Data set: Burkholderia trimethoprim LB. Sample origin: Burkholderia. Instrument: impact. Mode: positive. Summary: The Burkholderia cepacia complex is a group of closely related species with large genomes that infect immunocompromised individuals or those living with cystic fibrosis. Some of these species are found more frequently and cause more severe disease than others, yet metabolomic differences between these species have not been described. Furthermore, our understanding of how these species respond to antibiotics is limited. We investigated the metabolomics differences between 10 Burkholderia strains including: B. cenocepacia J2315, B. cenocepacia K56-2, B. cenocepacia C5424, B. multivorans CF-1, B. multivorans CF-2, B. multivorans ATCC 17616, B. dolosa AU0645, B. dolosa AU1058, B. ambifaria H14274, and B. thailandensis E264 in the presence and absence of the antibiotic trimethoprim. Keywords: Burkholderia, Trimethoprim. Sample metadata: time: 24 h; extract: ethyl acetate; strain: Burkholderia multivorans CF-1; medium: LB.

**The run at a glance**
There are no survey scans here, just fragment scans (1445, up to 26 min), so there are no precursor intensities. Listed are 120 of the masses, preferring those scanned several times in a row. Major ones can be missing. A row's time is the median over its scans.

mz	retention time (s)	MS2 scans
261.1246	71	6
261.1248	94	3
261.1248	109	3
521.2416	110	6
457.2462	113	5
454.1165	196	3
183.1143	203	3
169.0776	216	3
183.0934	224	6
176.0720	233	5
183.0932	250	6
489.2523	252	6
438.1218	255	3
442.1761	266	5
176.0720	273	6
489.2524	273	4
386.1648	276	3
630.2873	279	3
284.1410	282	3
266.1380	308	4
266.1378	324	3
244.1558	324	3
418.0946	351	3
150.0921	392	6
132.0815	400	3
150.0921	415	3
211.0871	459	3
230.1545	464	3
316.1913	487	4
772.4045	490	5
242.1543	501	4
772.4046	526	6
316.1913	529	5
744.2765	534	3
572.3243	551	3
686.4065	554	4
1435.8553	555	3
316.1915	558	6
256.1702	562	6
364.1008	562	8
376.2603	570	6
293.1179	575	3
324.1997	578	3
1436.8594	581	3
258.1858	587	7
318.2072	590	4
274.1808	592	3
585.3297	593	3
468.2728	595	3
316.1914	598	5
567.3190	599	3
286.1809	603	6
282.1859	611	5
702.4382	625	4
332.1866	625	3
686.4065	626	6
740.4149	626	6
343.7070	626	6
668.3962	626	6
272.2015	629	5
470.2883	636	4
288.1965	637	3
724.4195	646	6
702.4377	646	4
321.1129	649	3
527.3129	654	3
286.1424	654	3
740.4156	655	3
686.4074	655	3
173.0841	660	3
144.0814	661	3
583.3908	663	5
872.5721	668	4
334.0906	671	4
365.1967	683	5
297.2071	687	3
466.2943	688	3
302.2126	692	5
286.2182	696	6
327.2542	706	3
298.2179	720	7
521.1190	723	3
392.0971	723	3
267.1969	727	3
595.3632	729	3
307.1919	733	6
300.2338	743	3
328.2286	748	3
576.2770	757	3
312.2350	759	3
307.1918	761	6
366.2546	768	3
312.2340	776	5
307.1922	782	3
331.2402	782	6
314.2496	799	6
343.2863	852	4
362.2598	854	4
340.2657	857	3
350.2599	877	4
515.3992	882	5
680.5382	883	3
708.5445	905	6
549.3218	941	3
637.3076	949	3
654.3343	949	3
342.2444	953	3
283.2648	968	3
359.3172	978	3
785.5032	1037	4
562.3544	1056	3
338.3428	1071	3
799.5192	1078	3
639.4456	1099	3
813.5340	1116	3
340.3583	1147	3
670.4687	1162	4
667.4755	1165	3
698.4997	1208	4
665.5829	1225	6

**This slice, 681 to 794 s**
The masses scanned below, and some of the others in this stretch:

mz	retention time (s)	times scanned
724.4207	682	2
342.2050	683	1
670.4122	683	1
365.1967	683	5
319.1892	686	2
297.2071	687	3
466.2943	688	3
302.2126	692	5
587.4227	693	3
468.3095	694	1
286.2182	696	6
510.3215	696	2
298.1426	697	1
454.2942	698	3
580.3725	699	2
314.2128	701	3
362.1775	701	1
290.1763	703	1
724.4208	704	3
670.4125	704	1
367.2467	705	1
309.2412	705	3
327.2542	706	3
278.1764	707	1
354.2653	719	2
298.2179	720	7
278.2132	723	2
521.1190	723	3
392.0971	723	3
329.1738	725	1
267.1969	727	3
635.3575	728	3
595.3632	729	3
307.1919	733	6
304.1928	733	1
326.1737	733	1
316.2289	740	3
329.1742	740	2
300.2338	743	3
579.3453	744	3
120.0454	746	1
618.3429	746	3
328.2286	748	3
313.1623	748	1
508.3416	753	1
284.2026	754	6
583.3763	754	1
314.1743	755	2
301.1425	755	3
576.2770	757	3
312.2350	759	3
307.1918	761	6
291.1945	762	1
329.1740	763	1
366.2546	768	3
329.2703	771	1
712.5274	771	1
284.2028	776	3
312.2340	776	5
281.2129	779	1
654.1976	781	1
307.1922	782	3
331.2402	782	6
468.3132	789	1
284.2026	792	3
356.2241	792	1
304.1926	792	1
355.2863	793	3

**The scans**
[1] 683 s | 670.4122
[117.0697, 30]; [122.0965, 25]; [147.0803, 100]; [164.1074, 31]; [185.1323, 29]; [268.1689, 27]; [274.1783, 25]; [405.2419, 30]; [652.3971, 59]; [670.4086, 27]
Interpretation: Losses from the precursor: H2O to 652.3971. Formula candidates: C35H61NO9P+, score 0.27; C42H56NO6+, score 0.10.

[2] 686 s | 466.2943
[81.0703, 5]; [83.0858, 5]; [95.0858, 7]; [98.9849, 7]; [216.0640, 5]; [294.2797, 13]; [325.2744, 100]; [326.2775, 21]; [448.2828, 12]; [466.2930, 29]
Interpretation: [M+H]+ of LPE 17:1, C22H44NO7P (rule-based lipid annotation).
Fragment ions: 466.2930 = precursor | 448.2828 = C22H43NO6P+ loss of H2O | 325.2744 = C20H37O3+ | 294.2797 = C19H36NO+ | 98.9849 = H4O4P+ | 95.0858 = C7H11+ | 83.0858 = C6H11+ | 81.0703 = C6H9+

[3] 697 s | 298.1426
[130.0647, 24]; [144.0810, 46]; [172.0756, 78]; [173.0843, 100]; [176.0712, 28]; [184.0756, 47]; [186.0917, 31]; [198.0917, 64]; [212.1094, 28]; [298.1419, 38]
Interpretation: Formula candidates: C18H20NO3+, score 0.41.

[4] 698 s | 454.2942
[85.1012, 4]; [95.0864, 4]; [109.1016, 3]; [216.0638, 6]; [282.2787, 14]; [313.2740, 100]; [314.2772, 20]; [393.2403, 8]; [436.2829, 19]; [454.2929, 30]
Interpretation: Lipid: LPE 16:0 (C21H44NO7P, [M+H]+).
Fragment ions: 454.2929 = precursor | 436.2829 = C21H43NO6P+ loss of H2O | 393.2403 = C19H38O6P+ loss of C2H7NO | 313.2740 = C19H37O3+ | 282.2787 = C18H36NO+ | 216.0638 = C5H15NO6P+ | 95.0864 = C7H11+

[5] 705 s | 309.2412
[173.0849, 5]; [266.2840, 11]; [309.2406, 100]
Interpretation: Ion formula probably C19H33O3+. Another ion of the same compound would help confirm this.

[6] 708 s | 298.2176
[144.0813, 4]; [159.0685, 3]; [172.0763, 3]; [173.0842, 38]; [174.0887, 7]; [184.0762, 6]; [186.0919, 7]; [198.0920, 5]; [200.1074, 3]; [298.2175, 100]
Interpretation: C20H28NO+; most likely C20H27NO as [M+H]+. No structure assigned.
Structure candidates for C20H27NO [M+H]+, most likely first: 2-dec-2-enyl-3-methyl-1H-quinolin-4-one, CCCCCCCC=CCc1[nH]c2ccccc2c(=O)c1C (in silico) 8% | 3-ethyl-2-non-2-enyl-1H-quinolin-4-one, CCCCCCC=CCc1[nH]c2ccccc2c(=O)c1CC 7% | 1,3-dimethyl-2-[(E)-non-2-enyl]quinolin-4-one, CCCCCCC=CCc1c(C)c(=O)c2ccccc2n1C 4% | something else 81%
Fragment ions: 298.2175 = precursor | 200.1074 = C13H14NO+ loss of C7H14 | 198.0920 = C13H12NO+ | 186.0919 = C12H12NO+ | 184.0762 = C12H10NO+ | 172.0763 = C11H10NO+ | 144.0813 = C10H10N+

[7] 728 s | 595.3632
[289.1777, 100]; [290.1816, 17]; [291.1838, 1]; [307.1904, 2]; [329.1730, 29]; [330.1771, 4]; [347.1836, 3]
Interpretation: C34H52NaO7+; most likely C34H52O7 as [M+Na]+. No structure assigned.
Structure candidates for C34H52O7 [M+Na]+, most likely first: CCCC(O)CCCCCCCc1cc(O)cc(O)c1C(=O)OC(CCC)CCCCCCc1cc(O)cc(O)c1 (in silico) 12% | something else 88%
Fragment ions: 289.1777 = C16H26NaO3+

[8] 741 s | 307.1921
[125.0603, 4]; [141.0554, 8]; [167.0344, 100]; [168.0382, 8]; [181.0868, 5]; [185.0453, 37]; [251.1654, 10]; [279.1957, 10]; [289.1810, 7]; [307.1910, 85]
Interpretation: C18H27O4+; most likely C18H26O4 as [M+H]+. No structure assigned.
Structure candidates for C18H26O4 [M+H]+, most likely first: 1-(2-hydroxy-5-propanoylfuran-3-yl)-2-methyldec-2-en-1-one, CCCCCCCC=C(C)C(=O)c1cc(C(=O)CC)oc1O 20% | Iso-malleicyprol, CCCCCCCC=C(C)C(=O)c1cc(C2(O)CC2)oc1O 17% | something else 63%
Fragment ions: 307.1910 = precursor | 289.1810 = C18H25O3+ loss of H2O | 279.1957 = C17H27O3+ loss of CO | 251.1654 = C15H23O3+ loss of C3H4O | 181.0868 = C10H13O3+ | 167.0344 = C8H7O4+ | 141.0554 = C7H9O3+ | 125.0603 = C7H9O2+

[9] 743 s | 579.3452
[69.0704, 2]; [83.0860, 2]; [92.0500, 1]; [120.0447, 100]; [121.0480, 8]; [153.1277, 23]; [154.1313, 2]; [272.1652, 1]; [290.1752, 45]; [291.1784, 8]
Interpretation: Ion formula probably C34H47N2O6+.
Fragment ions: 290.1752 = C17H24NO3+ | 153.1277 = C10H17O+ | 120.0447 = C7H6NO+

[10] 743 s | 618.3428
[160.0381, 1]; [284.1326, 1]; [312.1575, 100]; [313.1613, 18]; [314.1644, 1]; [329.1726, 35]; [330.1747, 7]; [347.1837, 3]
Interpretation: Formula candidates: C30H53NO10P+, score 0.19.

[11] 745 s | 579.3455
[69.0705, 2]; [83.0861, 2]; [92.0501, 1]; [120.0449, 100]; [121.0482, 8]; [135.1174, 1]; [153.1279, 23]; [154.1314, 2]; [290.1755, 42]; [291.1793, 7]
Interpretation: Ion formula probably C34H47N2O6+.
Fragment ions: 290.1755 = C17H24NO3+ | 153.1279 = C10H17O+ | 120.0449 = C7H6NO+

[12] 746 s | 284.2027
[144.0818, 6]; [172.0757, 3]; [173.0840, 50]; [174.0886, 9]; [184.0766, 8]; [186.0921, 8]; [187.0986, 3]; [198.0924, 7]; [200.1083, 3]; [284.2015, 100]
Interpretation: Tentatively 3-methyl-2-[(E)-non-2-enyl]-1H-quinolin-4-one, CCCCCCC=CCc1[nH]c2ccccc2c(=O)c1C (C19H25NO, [M+H]+).
Structure candidates for C19H25NO [M+H]+, most likely first: 3-methyl-2-[(E)-non-2-enyl]-1H-quinolin-4-one, CCCCCCC=CCc1[nH]c2ccccc2c(=O)c1C 62% | 2-methyl-3-[(Z)-non-2-enyl]-1H-quinolin-4-one, CCCCCCC=CCc1c(C)[nH]c2ccccc2c1=O 6% | something else 32%
Fragment ions: 284.2015 = precursor | 200.1083 = C13H14NO+ loss of C6H12 | 198.0924 = C13H12NO+ loss of C6H14 | 186.0921 = C12H12NO+ loss of C7H14 | 184.0766 = C12H10NO+ | 172.0757 = C11H10NO+ | 144.0818 = C10H10N+

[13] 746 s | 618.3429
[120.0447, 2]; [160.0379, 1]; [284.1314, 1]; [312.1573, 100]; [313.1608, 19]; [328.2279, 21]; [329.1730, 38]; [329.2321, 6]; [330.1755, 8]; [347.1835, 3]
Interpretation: Formula candidates: C30H53NO10P+, score 0.23.

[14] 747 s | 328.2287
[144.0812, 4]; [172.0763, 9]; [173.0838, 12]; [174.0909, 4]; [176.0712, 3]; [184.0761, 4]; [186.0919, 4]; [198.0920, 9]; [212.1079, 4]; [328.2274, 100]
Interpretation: Formula candidates: C21H30NO2+, score 0.87. If right, neutral C21H29NO2, [M+H]+. If C21H30NO2+: fragments: 212.1079 C14H14NO+, 198.0920 C13H12NO+, 186.0919 C12H12NO+, 184.0761 C12H10NO+, 176.0712 C10H10NO2+, 174.0909 C11H12NO+, 172.0763 C11H10NO+, 144.0812 C10H10N+.

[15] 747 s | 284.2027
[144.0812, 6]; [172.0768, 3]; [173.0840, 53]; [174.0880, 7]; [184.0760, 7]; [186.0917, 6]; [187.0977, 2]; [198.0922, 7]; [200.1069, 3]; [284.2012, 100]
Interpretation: Tentatively 3-methyl-2-[(E)-non-2-enyl]-1H-quinolin-4-one, CCCCCCC=CCc1[nH]c2ccccc2c(=O)c1C (C19H25NO, [M+H]+). Likely class: Quinolines and derivatives.
Structure candidates for C19H25NO [M+H]+, most likely first: 3-methyl-2-[(E)-non-2-enyl]-1H-quinolin-4-one, CCCCCCC=CCc1[nH]c2ccccc2c(=O)c1C 62% | 2-methyl-3-[(Z)-non-2-enyl]-1H-quinolin-4-one, CCCCCCC=CCc1c(C)[nH]c2ccccc2c1=O 6% | something else 32%
Fragment ions: 284.2012 = precursor | 200.1069 = C13H14NO+ loss of C6H12 | 198.0922 = C13H12NO+ loss of C6H14 | 186.0917 = C12H12NO+ loss of C7H14 | 184.0760 = C12H10NO+ | 172.0768 = C11H10NO+ | 144.0812 = C10H10N+

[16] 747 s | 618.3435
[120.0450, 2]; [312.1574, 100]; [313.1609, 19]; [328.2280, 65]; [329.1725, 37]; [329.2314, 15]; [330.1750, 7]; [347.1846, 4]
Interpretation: Formula candidates: C30H53NO10P+, score 0.24.

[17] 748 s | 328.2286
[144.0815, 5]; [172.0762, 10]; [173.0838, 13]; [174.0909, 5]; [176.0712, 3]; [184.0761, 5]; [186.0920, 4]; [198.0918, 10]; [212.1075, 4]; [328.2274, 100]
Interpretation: Formula candidates: C21H30NO2+, score 0.85. If right, neutral C21H29NO2, [M+H]+. If C21H30NO2+: assigned product ions: 212.1075 C14H14NO+, 198.0918 C13H12NO+, 186.0920 C12H12NO+, 184.0761 C12H10NO+, 176.0712 C10H10NO2+, 174.0909 C11H12NO+, 172.0762 C11H10NO+, 144.0815 C10H10N+.

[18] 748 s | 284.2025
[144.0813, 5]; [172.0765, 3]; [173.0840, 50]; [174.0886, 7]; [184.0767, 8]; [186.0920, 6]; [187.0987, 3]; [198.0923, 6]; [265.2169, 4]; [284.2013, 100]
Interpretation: Tentatively 3-methyl-2-[(E)-non-2-enyl]-1H-quinolin-4-one, CCCCCCC=CCc1[nH]c2ccccc2c(=O)c1C (C19H25NO, [M+H]+).
Structure candidates for C19H25NO [M+H]+, most likely first: 3-methyl-2-[(E)-non-2-enyl]-1H-quinolin-4-one, CCCCCCC=CCc1[nH]c2ccccc2c(=O)c1C 62% | 2-methyl-3-[(Z)-non-2-enyl]-1H-quinolin-4-one, CCCCCCC=CCc1c(C)[nH]c2ccccc2c1=O 6% | something else 32%
Fragment ions: 284.2013 = precursor | 198.0923 = C13H12NO+ loss of C6H14 | 186.0920 = C12H12NO+ loss of C7H14 | 184.0767 = C12H10NO+ | 172.0765 = C11H10NO+ | 144.0813 = C10H10N+

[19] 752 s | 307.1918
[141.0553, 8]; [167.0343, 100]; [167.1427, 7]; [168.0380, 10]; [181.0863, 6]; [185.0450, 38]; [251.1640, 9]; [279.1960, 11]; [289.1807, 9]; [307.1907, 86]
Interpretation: C18H27O4+; most likely C18H26O4 as [M+H]+. No structure assigned.
Structure candidates for C18H26O4 [M+H]+, most likely first: 1-(2-hydroxy-5-propanoylfuran-3-yl)-2-methyldec-2-en-1-one, CCCCCCCC=C(C)C(=O)c1cc(C(=O)CC)oc1O 20% | Iso-malleicyprol, CCCCCCCC=C(C)C(=O)c1cc(C2(O)CC2)oc1O 17% | something else 63%
Fragment ions: 307.1907 = precursor | 289.1807 = C18H25O3+ loss of H2O | 279.1960 = C17H27O3+ loss of CO | 251.1640 = C15H23O3+ loss of C3H4O | 181.0863 = C10H13O3+ | 167.1427 = C11H19O+ | 167.0343 = C8H7O4+ | 141.0553 = C7H9O3+

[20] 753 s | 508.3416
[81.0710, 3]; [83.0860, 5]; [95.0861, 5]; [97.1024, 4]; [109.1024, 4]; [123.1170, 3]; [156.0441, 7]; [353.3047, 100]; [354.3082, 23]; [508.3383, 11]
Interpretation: Ion formula probably C25H51NO7P+.
Fragment ions: 508.3383 = precursor | 353.3047 = C22H41O3+ | 95.0861 = C7H11+ | 83.0860 = C6H11+

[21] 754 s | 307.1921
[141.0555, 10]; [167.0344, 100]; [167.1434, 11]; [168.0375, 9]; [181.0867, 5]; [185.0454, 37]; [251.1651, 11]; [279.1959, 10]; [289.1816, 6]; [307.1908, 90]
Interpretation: C18H27O4+; most likely C18H26O4 as [M+H]+. No structure assigned.
Structure candidates for C18H26O4 [M+H]+, most likely first: 1-(2-hydroxy-5-propanoylfuran-3-yl)-2-methyldec-2-en-1-one, CCCCCCCC=C(C)C(=O)c1cc(C(=O)CC)oc1O 20% | Iso-malleicyprol, CCCCCCCC=C(C)C(=O)c1cc(C2(O)CC2)oc1O 17% | something else 63%
Fragment ions: 307.1908 = precursor | 289.1816 = C18H25O3+ loss of H2O | 279.1959 = C17H27O3+ loss of CO | 251.1651 = C15H23O3+ loss of C3H4O | 181.0867 = C10H13O3+ | 167.1434 = C11H19O+ | 167.0344 = C8H7O4+ | 141.0555 = C7H9O3+

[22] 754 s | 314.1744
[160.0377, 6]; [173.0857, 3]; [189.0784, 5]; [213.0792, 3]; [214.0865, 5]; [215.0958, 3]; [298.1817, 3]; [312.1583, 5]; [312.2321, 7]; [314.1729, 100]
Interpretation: Ion formula C17H25NNaO3+; adduct and structure open. This scan alone may not settle the call.

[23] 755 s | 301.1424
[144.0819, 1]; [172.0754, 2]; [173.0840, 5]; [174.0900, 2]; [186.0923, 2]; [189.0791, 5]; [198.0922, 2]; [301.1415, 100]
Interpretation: Probably not a sample metabolite as such: calcium adduct ion, CaC10H26N2O4Na+.

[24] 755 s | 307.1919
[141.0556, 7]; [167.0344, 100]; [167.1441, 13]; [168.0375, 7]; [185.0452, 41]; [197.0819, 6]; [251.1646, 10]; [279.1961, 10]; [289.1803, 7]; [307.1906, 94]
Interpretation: C18H27O4+; most likely C18H26O4 as [M+H]+. No structure assigned.
Structure candidates for C18H26O4 [M+H]+, most likely first: 1-(2-hydroxy-5-propanoylfuran-3-yl)-2-methyldec-2-en-1-one, CCCCCCCC=C(C)C(=O)c1cc(C(=O)CC)oc1O 20% | Iso-malleicyprol, CCCCCCCC=C(C)C(=O)c1cc(C2(O)CC2)oc1O 17% | something else 63%
Fragment ions: 307.1906 = precursor | 289.1803 = C18H25O3+ loss of H2O | 279.1961 = C17H27O3+ loss of CO | 251.1646 = C15H23O3+ loss of C3H4O | 197.0819 = C10H13O4+ | 167.1441 = C11H19O+ | 167.0344 = C8H7O4+ | 141.0556 = C7H9O3+

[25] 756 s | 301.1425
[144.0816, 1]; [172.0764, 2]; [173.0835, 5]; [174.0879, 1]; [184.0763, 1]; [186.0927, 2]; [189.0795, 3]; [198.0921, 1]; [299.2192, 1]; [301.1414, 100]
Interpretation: Probably not a sample metabolite as such: calcium adduct ion, CaC10H26N2O4Na+.

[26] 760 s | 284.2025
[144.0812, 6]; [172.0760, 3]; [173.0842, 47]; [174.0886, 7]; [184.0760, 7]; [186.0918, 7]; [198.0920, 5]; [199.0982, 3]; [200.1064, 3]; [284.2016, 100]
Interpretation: Tentatively 3-methyl-2-[(E)-non-2-enyl]-1H-quinolin-4-one, CCCCCCC=CCc1[nH]c2ccccc2c(=O)c1C (C19H25NO, [M+H]+).
Structure candidates for C19H25NO [M+H]+, most likely first: 3-methyl-2-[(E)-non-2-enyl]-1H-quinolin-4-one, CCCCCCC=CCc1[nH]c2ccccc2c(=O)c1C 62% | 2-methyl-3-[(Z)-non-2-enyl]-1H-quinolin-4-one, CCCCCCC=CCc1c(C)[nH]c2ccccc2c1=O 6% | something else 32%
Fragment ions: 284.2016 = precursor | 200.1064 = C13H14NO+ loss of C6H12 | 198.0920 = C13H12NO+ loss of C6H14 | 186.0918 = C12H12NO+ loss of C7H14 | 184.0760 = C12H10NO+ | 172.0760 = C11H10NO+ | 144.0812 = C10H10N+

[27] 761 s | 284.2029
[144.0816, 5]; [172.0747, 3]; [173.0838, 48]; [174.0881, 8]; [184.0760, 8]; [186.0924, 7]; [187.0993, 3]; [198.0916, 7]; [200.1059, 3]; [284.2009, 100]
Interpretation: Tentatively 3-methyl-2-[(E)-non-2-enyl]-1H-quinolin-4-one, CCCCCCC=CCc1[nH]c2ccccc2c(=O)c1C (C19H25NO, [M+H]+). Likely class: Quinolines and derivatives.
Structure candidates for C19H25NO [M+H]+, most likely first: 3-methyl-2-[(E)-non-2-enyl]-1H-quinolin-4-one, CCCCCCC=CCc1[nH]c2ccccc2c(=O)c1C 62% | 2-methyl-3-[(Z)-non-2-enyl]-1H-quinolin-4-one, CCCCCCC=CCc1c(C)[nH]c2ccccc2c1=O 6% | something else 32%
Fragment ions: 284.2009 = precursor | 200.1059 = C13H14NO+ loss of C6H12 | 198.0916 = C13H12NO+ loss of C6H14 | 186.0924 = C12H12NO+ loss of C7H14 | 184.0760 = C12H10NO+ | 172.0747 = C11H10NO+ | 144.0816 = C10H10N+

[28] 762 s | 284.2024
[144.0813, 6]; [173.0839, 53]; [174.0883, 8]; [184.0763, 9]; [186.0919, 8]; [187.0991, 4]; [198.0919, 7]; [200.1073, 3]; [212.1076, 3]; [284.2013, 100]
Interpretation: Tentatively 3-methyl-2-[(E)-non-2-enyl]-1H-quinolin-4-one, CCCCCCC=CCc1[nH]c2ccccc2c(=O)c1C (C19H25NO, [M+H]+).
Structure candidates for C19H25NO [M+H]+, most likely first: 3-methyl-2-[(E)-non-2-enyl]-1H-quinolin-4-one, CCCCCCC=CCc1[nH]c2ccccc2c(=O)c1C 62% | 2-methyl-3-[(Z)-non-2-enyl]-1H-quinolin-4-one, CCCCCCC=CCc1c(C)[nH]c2ccccc2c1=O 6% | something else 32%
Fragment ions: 284.2013 = precursor | 212.1076 = C14H14NO+ loss of C5H12 | 200.1073 = C13H14NO+ loss of C6H12 | 198.0919 = C13H12NO+ loss of C6H14 | 186.0919 = C12H12NO+ loss of C7H14 | 184.0763 = C12H10NO+ | 144.0813 = C10H10N+

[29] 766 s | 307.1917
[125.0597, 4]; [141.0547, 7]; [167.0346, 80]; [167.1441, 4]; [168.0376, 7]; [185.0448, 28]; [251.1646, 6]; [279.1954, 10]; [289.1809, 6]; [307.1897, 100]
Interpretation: C18H27O4+; most likely C18H26O4 as [M+H]+. No structure assigned.
Structure candidates for C18H26O4 [M+H]+, most likely first: 1-(2-hydroxy-5-propanoylfuran-3-yl)-2-methyldec-2-en-1-one, CCCCCCCC=C(C)C(=O)c1cc(C(=O)CC)oc1O 20% | Iso-malleicyprol, CCCCCCCC=C(C)C(=O)c1cc(C2(O)CC2)oc1O 17% | something else 63%
Fragment ions: 307.1897 = precursor | 289.1809 = C18H25O3+ loss of H2O | 279.1954 = C17H27O3+ loss of CO | 251.1646 = C15H23O3+ loss of C3H4O | 167.1441 = C11H19O+ | 167.0346 = C8H7O4+ | 141.0547 = C7H9O3+ | 125.0597 = C7H9O2+

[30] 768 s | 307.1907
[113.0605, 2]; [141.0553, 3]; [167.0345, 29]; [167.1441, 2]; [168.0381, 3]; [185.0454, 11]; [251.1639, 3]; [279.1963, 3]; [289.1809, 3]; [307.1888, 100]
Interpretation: C18H27O4+; most likely C18H26O4 as [M+H]+. No structure assigned.
Structure candidates for C18H26O4 [M+H]+, most likely first: 1-(2-hydroxy-5-propanoylfuran-3-yl)-2-methyldec-2-en-1-one, CCCCCCCC=C(C)C(=O)c1cc(C(=O)CC)oc1O 20% | Iso-malleicyprol, CCCCCCCC=C(C)C(=O)c1cc(C2(O)CC2)oc1O 17% | something else 63%
Fragment ions: 307.1888 = precursor | 289.1809 = C18H25O3+ loss of H2O | 279.1963 = C17H27O3+ loss of CO | 251.1639 = C15H23O3+ loss of C3H4O | 167.1441 = C11H19O+ | 167.0345 = C8H7O4+ | 141.0553 = C7H9O3+ | 113.0605 = C6H9O2+

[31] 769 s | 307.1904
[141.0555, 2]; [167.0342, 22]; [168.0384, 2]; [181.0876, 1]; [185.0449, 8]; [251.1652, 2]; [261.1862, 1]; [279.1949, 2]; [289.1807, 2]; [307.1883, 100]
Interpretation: C18H27O4+; most likely C18H26O4 as [M+H]+. No structure assigned.
Structure candidates for C18H26O4 [M+H]+, most likely first: 1-(2-hydroxy-5-propanoylfuran-3-yl)-2-methyldec-2-en-1-one, CCCCCCCC=C(C)C(=O)c1cc(C(=O)CC)oc1O 20% | Iso-malleicyprol, CCCCCCCC=C(C)C(=O)c1cc(C2(O)CC2)oc1O 17% | something else 63%
Fragment ions: 307.1883 = precursor | 289.1807 = C18H25O3+ loss of H2O | 279.1949 = C17H27O3+ loss of CO | 261.1862 = C17H25O2+ loss of CH2O2 | 251.1652 = C15H23O3+ loss of C3H4O | 181.0876 = C10H13O3+ | 167.0342 = C8H7O4+ | 141.0555 = C7H9O3+

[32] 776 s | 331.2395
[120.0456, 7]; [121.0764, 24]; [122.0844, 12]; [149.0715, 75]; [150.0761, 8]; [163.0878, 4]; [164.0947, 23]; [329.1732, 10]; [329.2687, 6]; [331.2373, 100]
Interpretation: Ion formula probably C20H31N2O2+.
Fragment ions: 331.2373 = precursor | 163.0878 = C9H11N2O+ | 149.0715 = C8H9N2O+ | 121.0764 = C7H9N2+ | 120.0456 = C7H6NO+

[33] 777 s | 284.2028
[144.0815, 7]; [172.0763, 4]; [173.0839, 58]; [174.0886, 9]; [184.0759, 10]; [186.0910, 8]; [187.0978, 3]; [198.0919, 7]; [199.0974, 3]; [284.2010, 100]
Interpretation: Tentatively 3-methyl-2-[(E)-non-2-enyl]-1H-quinolin-4-one, CCCCCCC=CCc1[nH]c2ccccc2c(=O)c1C (C19H25NO, [M+H]+). Likely class: Quinolines and derivatives.
Structure candidates for C19H25NO [M+H]+, most likely first: 3-methyl-2-[(E)-non-2-enyl]-1H-quinolin-4-one, CCCCCCC=CCc1[nH]c2ccccc2c(=O)c1C 62% | 2-methyl-3-[(Z)-non-2-enyl]-1H-quinolin-4-one, CCCCCCC=CCc1c(C)[nH]c2ccccc2c1=O 6% | something else 32%
Fragment ions: 284.2010 = precursor | 198.0919 = C13H12NO+ loss of C6H14 | 186.0910 = C12H12NO+ loss of C7H14 | 184.0759 = C12H10NO+ | 172.0763 = C11H10NO+ | 144.0815 = C10H10N+

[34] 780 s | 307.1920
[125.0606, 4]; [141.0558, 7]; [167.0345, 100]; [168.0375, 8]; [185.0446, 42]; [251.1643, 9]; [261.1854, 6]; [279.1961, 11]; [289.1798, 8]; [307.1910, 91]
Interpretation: C18H27O4+; most likely C18H26O4 as [M+H]+. No structure assigned.
Structure candidates for C18H26O4 [M+H]+, most likely first: 1-(2-hydroxy-5-propanoylfuran-3-yl)-2-methyldec-2-en-1-one, CCCCCCCC=C(C)C(=O)c1cc(C(=O)CC)oc1O 20% | Iso-malleicyprol, CCCCCCCC=C(C)C(=O)c1cc(C2(O)CC2)oc1O 17% | something else 63%
Fragment ions: 307.1910 = precursor | 289.1798 = C18H25O3+ loss of H2O | 279.1961 = C17H27O3+ loss of CO | 261.1854 = C17H25O2+ loss of CH2O2 | 251.1643 = C15H23O3+ loss of C3H4O | 167.0345 = C8H7O4+ | 141.0558 = C7H9O3+ | 125.0606 = C7H9O2+

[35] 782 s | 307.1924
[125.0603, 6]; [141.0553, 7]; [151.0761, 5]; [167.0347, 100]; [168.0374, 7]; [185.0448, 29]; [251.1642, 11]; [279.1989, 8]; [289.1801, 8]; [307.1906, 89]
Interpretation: C18H27O4+; most likely C18H26O4 as [M+H]+. No structure assigned.
Structure candidates for C18H26O4 [M+H]+, most likely first: 1-(2-hydroxy-5-propanoylfuran-3-yl)-2-methyldec-2-en-1-one, CCCCCCCC=C(C)C(=O)c1cc(C(=O)CC)oc1O 20% | Iso-malleicyprol, CCCCCCCC=C(C)C(=O)c1cc(C2(O)CC2)oc1O 17% | something else 63%
Fragment ions: 307.1906 = precursor | 289.1801 = C18H25O3+ loss of H2O | 279.1989 = C17H27O3+ loss of CO | 251.1642 = C15H23O3+ loss of C3H4O | 167.0347 = C8H7O4+ | 151.0761 = C9H11O2+ | 141.0553 = C7H9O3+ | 125.0603 = C7H9O2+

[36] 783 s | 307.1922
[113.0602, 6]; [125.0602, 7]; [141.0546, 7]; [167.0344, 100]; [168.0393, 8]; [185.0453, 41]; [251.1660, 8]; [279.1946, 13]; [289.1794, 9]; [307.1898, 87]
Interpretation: C18H27O4+; most likely C18H26O4 as [M+H]+. No structure assigned.
Structure candidates for C18H26O4 [M+H]+, most likely first: 1-(2-hydroxy-5-propanoylfuran-3-yl)-2-methyldec-2-en-1-one, CCCCCCCC=C(C)C(=O)c1cc(C(=O)CC)oc1O 20% | Iso-malleicyprol, CCCCCCCC=C(C)C(=O)c1cc(C2(O)CC2)oc1O 17% | something else 63%
Fragment ions: 307.1898 = precursor | 289.1794 = C18H25O3+ loss of H2O | 279.1946 = C17H27O3+ loss of CO | 251.1660 = C15H23O3+ loss of C3H4O | 167.0344 = C8H7O4+ | 141.0546 = C7H9O3+ | 125.0602 = C7H9O2+ | 113.0602 = C6H9O2+

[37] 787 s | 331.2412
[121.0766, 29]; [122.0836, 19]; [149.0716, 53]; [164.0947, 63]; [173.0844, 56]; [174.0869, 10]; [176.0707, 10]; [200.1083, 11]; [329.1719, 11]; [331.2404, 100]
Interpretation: Ion formula probably C20H31N2O2+. This scan alone may not settle the call.
Fragment ions: 331.2404 = precursor | 200.1083 = C13H14NO+ | 176.0707 = C10H10NO2+ | 149.0716 = C8H9N2O+ | 121.0766 = C7H9N2+

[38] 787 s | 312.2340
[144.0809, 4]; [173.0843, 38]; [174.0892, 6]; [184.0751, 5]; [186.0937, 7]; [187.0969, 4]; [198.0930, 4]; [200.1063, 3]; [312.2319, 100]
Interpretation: Tentatively CCCCCCCCC=CCc1[nH]c2ccccc2c(=O)c1C or a related isomer (C21H29NO, [M+H]+).
Fragment ions: 312.2319 = precursor | 200.1063 = C13H14NO+ | 198.0930 = C13H12NO+ | 186.0937 = C12H12NO+ | 184.0751 = C12H10NO+ | 144.0809 = C10H10N+

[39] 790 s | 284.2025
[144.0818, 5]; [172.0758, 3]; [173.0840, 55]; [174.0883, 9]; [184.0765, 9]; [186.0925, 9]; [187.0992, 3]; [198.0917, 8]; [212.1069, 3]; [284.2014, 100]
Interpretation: Tentatively 3-methyl-2-[(E)-non-2-enyl]-1H-quinolin-4-one, CCCCCCC=CCc1[nH]c2ccccc2c(=O)c1C (C19H25NO, [M+H]+).
Structure candidates for C19H25NO [M+H]+, most likely first: 3-methyl-2-[(E)-non-2-enyl]-1H-quinolin-4-one, CCCCCCC=CCc1[nH]c2ccccc2c(=O)c1C 62% | 2-methyl-3-[(Z)-non-2-enyl]-1H-quinolin-4-one, CCCCCCC=CCc1c(C)[nH]c2ccccc2c1=O 6% | something else 32%
Fragment ions: 284.2014 = precursor | 212.1069 = C14H14NO+ loss of C5H12 | 198.0917 = C13H12NO+ loss of C6H14 | 186.0925 = C12H12NO+ loss of C7H14 | 184.0765 = C12H10NO+ | 172.0758 = C11H10NO+ | 144.0818 = C10H10N+

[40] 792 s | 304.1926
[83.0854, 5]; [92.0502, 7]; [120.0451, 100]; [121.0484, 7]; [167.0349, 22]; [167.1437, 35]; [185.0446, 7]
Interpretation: Ion formula probably C18H26NO3+. Likely class: Benzene and substituted derivatives.
Fragment ions: 167.1437 = C11H19O+ | 120.0451 = C7H6NO+ | 92.0502 = C6H6N+ | 83.0854 = C6H11+

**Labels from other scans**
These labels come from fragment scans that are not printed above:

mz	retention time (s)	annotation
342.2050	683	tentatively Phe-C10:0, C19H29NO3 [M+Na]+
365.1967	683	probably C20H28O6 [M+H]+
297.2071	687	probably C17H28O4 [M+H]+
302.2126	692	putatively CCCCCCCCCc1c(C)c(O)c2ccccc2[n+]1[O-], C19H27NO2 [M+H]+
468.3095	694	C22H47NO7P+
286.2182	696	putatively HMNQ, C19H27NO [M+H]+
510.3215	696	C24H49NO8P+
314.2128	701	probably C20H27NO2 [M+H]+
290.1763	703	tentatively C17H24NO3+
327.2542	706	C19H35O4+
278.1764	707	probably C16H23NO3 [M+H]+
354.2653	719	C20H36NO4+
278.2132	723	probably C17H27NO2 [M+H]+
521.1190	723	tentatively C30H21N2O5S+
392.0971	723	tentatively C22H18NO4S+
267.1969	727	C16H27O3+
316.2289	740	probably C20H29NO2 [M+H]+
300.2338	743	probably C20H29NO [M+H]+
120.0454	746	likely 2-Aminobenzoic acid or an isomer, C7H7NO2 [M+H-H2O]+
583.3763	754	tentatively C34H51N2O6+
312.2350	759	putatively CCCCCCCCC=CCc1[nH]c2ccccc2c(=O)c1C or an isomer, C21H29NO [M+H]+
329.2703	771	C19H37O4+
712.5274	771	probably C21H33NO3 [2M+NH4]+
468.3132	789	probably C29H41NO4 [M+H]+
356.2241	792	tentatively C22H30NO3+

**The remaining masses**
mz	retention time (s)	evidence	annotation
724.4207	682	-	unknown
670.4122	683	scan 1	unknown
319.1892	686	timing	probably [M+Na]+ of the molecule that gives 297.2071 (C17H28O4)
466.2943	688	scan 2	LPE 17:1, C22H44NO7P [M+H]+
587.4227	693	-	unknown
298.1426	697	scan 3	unknown
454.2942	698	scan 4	LPE 16:0, C21H44NO7P [M+H]+
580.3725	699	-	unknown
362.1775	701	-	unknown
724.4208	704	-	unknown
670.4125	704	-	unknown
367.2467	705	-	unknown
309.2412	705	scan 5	tentatively C19H33O3+
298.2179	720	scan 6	probably C20H27NO [M+H]+
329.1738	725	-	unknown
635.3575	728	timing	probably [2M+Na]+ of the molecule that gives 307.1919 (C18H26O4)
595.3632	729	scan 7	probably C34H52O7 [M+Na]+
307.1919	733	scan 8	probably C18H26O4 [M+H]+
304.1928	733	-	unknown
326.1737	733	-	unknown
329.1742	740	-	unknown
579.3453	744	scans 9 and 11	tentatively C34H47N2O6+
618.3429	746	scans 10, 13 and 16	unknown
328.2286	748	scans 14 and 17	unknown
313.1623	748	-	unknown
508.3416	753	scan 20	tentatively C25H51NO7P+
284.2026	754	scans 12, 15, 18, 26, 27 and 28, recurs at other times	tentatively 3-methyl-2-[(E)-non-2-enyl]-1H-quinolin-4-one, C19H25NO [M+H]+ (perhaps background, or a peak's tail)
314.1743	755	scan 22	probably C17H25NNaO3+
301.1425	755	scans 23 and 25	probably a calcium adduct ion
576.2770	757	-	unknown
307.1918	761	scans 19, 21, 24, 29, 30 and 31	probably C18H26O4 [M+H]+
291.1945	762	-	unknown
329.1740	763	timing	probably [M+Na]+ of the molecule that gives 307.1918 (C18H26O4)
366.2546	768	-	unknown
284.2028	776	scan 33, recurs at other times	tentatively 3-methyl-2-[(E)-non-2-enyl]-1H-quinolin-4-one, C19H25NO [M+H]+ (perhaps background, or a peak's tail)
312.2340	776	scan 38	tentatively CCCCCCCCC=CCc1[nH]c2ccccc2c(=O)c1C or an isomer, C21H29NO [M+H]+
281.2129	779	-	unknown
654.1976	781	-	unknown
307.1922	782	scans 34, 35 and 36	probably C18H26O4 [M+H]+
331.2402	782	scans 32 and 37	tentatively C20H31N2O2+
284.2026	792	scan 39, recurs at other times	tentatively 3-methyl-2-[(E)-non-2-enyl]-1H-quinolin-4-one, C19H25NO [M+H]+ (perhaps background, or a peak's tail)
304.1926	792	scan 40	tentatively C18H26NO3+
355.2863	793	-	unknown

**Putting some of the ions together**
- At 687 s, 2 masses probably come from one molecule, C17H28O4: 297.2071 [M+H]+ and 319.1892 [M+Na]+.
- At 733 s, 2 masses probably come from one molecule, C18H26O4: 307.1919 [M+H]+ and 635.3575 [2M+Na]+.
- At 761 s, 2 masses probably come from one molecule, C18H26O4: 307.1918 [M+H]+ and 329.1740 [M+Na]+.